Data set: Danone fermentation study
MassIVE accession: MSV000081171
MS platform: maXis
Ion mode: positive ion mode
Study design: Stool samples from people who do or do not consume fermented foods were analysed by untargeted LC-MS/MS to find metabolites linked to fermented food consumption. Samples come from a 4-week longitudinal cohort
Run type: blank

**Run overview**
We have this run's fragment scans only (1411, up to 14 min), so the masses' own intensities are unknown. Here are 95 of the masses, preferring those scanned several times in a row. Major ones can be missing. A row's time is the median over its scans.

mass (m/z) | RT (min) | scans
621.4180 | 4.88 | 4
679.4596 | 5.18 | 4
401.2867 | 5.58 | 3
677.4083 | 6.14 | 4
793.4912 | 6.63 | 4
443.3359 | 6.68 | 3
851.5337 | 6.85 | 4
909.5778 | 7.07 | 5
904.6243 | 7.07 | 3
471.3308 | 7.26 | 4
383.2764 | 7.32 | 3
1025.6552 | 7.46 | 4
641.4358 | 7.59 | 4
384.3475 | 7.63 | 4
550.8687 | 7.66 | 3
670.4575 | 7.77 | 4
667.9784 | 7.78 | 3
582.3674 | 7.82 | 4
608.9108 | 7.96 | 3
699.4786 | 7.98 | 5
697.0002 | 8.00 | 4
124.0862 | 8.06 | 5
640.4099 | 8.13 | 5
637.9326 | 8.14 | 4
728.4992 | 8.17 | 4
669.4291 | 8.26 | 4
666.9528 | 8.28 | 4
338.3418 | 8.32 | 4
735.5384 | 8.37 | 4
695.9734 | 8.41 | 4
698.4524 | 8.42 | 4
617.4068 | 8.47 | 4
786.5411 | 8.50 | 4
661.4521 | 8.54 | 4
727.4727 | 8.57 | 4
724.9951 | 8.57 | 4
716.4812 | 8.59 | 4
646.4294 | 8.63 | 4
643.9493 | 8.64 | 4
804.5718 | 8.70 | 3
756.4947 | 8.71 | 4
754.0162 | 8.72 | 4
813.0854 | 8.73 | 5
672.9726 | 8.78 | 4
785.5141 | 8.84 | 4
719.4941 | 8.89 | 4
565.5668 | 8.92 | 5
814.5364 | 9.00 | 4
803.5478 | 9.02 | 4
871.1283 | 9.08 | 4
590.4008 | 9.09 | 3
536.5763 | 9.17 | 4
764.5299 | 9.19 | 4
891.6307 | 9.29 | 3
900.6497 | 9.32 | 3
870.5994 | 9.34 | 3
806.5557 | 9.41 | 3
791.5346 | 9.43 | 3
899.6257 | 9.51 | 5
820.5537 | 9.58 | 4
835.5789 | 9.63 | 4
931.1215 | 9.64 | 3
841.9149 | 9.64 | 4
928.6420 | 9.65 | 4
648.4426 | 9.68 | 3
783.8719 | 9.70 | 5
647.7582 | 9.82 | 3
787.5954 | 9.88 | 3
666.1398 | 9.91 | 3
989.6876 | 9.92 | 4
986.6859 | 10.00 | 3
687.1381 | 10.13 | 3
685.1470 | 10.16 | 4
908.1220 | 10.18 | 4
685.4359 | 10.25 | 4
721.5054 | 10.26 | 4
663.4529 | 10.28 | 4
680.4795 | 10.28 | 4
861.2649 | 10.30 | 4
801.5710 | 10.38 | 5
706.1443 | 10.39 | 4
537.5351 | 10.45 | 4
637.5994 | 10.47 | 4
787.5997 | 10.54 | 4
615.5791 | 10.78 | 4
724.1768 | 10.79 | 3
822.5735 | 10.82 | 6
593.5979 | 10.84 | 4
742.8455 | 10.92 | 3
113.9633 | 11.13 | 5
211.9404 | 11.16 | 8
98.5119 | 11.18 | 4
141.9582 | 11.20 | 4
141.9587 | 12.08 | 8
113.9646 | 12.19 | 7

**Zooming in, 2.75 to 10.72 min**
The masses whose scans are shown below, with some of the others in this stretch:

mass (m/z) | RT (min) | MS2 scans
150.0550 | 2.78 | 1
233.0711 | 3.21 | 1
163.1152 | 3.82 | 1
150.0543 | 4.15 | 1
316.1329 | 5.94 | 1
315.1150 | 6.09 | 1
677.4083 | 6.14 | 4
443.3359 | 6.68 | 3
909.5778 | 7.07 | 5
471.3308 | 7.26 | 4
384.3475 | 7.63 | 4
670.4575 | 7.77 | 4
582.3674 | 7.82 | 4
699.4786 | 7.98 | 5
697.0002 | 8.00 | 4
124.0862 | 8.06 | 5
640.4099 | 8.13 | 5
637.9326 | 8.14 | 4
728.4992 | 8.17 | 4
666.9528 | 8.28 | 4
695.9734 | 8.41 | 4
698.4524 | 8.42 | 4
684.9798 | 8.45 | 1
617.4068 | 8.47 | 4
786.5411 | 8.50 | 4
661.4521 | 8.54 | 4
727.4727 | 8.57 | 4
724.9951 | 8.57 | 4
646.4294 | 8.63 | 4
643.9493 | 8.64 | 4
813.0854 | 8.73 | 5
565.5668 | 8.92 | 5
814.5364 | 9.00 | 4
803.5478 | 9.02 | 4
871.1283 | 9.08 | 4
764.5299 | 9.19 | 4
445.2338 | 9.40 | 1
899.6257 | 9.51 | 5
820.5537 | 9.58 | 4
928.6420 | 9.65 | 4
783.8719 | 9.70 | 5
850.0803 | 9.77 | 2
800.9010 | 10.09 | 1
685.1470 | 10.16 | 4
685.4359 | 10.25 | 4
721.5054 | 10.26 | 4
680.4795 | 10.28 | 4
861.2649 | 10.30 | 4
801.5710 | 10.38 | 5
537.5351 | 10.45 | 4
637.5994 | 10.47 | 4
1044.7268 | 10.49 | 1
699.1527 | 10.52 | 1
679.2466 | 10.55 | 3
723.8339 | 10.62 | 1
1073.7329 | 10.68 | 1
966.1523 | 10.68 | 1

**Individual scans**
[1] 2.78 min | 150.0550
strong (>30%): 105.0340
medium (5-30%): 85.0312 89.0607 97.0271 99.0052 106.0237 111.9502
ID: Best ion formula, uncertain: C8H8NO2+.
Assigned peaks:
105.0340: C7H5O+ loss of CH3NO

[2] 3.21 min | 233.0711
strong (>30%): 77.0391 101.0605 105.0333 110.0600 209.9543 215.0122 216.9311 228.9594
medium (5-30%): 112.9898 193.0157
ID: Small ions: 110.0600 C6H8NO+, 101.0605 C5H9O2+, 77.0391 C6H5+. No formula scored well. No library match.

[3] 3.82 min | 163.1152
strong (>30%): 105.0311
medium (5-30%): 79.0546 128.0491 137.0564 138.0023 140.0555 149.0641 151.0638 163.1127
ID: No formula scored well. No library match.

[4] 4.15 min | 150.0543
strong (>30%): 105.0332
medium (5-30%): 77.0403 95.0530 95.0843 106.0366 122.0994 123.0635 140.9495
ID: Mass differences fit CH3NO to 105.0332. Tentative formulas, best first: C8H8NO2+, score 0.24. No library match.

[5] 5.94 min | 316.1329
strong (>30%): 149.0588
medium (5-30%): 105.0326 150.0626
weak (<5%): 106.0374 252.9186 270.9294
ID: Tentative formulas, best first: C21H18NO2+, score 0.47. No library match.

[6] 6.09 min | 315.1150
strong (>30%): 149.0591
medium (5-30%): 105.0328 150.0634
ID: Tentative formulas, best first: C11H20N2NaO7+, score 0.09. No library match.

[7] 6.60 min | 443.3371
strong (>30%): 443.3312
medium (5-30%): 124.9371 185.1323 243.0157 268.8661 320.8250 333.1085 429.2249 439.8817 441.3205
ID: Best ion formula, uncertain: C23H48NaO6+. Another ion of the same compound would help confirm this.

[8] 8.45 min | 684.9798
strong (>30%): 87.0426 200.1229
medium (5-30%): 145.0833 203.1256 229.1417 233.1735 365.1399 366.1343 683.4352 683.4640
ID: No formula scored well. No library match.

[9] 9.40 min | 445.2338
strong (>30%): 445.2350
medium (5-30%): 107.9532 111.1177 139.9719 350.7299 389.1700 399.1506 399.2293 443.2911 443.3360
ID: Mass differences fit CH2O2 to 399.2293, C4H8 to 389.1700. No formula scored well. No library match.

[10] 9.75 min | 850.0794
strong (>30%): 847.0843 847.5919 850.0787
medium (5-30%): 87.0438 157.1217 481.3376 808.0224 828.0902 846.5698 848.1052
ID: Small ions: 87.0438 C4H7O2+. No formula scored well. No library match.

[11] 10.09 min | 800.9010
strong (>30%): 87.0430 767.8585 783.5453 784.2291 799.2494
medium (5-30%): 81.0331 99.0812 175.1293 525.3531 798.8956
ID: Small ions: 99.0812 C6H11O+, 87.0430 C4H7O2+. No formula scored well. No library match.

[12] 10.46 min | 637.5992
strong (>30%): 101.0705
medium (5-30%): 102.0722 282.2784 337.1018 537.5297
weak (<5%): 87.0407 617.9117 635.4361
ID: Reads as inorganic or metal-containing ion. A better scan would help confirm this.

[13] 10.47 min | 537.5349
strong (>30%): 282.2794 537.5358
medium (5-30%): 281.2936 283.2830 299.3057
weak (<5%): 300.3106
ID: Tentatively N-[2-(hexadecanoylamino)ethyl]hexadecanamide, CCCCCCCCCCCCCCCC(=O)NCCNC(=O)CCCCCCCCCCCCCCC or a related isomer (C34H68N2O2, [M+H]+).
Assigned peaks:
537.5358: precursor
299.3057: C18H39N2O+
282.2794: C18H36NO+
281.2936: C18H37N2+

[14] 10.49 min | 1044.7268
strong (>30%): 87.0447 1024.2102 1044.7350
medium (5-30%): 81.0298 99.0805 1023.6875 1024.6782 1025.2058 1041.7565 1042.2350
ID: Small ions: 99.0805 C6H11O+, 87.0447 C4H7O2+. No formula scored well. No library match.

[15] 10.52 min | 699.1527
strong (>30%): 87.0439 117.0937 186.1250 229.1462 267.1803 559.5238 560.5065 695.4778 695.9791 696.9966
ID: Small ions: 87.0439 C4H7O2+. No formula scored well. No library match.

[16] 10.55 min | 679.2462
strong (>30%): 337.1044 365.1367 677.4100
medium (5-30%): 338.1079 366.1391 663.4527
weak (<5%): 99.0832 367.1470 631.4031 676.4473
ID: Best ion formula, uncertain: C35H35N8O5S+. A better scan would help confirm this.
Possible structures for C35H34N8O5S [M+H]+ (probability):
13% [C-]#[N+]C(=Cc1cc2c(s1)-c1ccc(N(C)CCOC(=O)NCc3ccc(COc4nc(N)nc5nc[nH]c45)cc3)cc1C2(C)C)C(=O)OC
6% COC(=O)C(C#N)=Cc1cc2c(s1)-c1ccc(N(C)CCOC(=O)NCc3ccc(COc4nc(N)nc5nc[nH]c45)cc3)cc1C2(C)C
81% other

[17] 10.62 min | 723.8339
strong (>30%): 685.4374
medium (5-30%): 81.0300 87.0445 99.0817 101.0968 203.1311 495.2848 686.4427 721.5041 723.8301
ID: Small ions: 101.0968 C6H13O+, 87.0445 C4H7O2+. No formula scored well. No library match.

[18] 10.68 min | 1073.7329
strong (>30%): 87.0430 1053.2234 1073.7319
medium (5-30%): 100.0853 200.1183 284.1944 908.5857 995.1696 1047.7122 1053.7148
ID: Small ions: 87.0430 C4H7O2+. No formula scored well. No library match.

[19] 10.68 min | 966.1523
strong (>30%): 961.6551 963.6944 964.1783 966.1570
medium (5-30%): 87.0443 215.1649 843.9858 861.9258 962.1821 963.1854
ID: Small ions: 87.0443 C4H7O2+. No formula scored well. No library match.

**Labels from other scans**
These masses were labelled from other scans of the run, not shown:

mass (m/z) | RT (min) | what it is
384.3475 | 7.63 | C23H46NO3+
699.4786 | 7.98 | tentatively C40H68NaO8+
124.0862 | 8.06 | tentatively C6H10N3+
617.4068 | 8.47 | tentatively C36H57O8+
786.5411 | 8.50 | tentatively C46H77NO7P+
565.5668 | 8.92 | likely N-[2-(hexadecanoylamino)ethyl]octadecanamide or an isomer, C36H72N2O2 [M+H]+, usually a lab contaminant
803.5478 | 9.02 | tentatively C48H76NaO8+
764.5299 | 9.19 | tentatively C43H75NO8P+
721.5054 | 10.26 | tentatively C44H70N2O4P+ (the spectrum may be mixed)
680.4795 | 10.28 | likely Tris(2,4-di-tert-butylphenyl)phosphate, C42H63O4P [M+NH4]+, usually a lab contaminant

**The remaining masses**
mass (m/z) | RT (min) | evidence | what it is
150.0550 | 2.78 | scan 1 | tentatively C8H8NO2+
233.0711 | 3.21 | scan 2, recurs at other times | unlabelled (perhaps background, or a peak's tail)
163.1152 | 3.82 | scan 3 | unlabelled
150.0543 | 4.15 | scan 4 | unlabelled
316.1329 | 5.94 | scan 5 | unlabelled
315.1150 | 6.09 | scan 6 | unlabelled
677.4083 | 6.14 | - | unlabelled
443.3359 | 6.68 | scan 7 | tentatively C23H48NaO6+
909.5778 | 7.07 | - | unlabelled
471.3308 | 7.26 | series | probably an ethoxylated polymer, in a series 44.026 Da apart in neutral mass
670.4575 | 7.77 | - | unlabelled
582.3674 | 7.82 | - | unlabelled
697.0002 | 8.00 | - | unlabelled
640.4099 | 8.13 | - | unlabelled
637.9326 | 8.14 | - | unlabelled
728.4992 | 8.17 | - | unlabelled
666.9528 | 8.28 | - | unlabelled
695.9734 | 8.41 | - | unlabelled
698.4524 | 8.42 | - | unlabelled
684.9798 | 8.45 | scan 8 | unlabelled
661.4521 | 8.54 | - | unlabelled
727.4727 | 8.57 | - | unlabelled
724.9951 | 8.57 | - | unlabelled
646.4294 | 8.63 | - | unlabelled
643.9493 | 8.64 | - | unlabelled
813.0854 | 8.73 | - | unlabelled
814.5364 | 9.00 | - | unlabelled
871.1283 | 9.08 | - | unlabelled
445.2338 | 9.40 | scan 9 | unlabelled
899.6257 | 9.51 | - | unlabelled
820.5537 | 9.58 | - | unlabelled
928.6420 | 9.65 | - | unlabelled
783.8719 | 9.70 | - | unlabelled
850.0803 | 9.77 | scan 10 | unlabelled
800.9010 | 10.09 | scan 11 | unlabelled
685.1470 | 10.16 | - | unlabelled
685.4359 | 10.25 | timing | probably [M+Na]+ of the molecule that gives 680.4795 (likely Tris(2,4-di-tert-butylphenyl)phosphate), usually a lab contaminant
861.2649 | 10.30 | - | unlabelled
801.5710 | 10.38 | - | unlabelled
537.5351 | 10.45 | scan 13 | tentatively N-[2-(hexadecanoylamino)ethyl]hexadecanamide or an isomer, C34H68N2O2 [M+H]+, usually a lab contaminant
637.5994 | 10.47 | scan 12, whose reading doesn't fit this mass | unlabelled
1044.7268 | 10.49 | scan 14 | unlabelled
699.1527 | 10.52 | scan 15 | unlabelled
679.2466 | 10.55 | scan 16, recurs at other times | tentatively C35H35N8O5S+ (perhaps background, or a peak's tail)
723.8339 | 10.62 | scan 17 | unlabelled
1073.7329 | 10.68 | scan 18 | unlabelled
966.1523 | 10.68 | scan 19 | unlabelled

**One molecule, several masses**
- At 10.28 min, 2 masses probably come from one molecule, likely Tris(2,4-di-tert-butylphenyl)phosphate (C42H63O4P), usually a lab contaminant: 680.4795 [M+NH4]+ and 685.4359 [M+Na]+.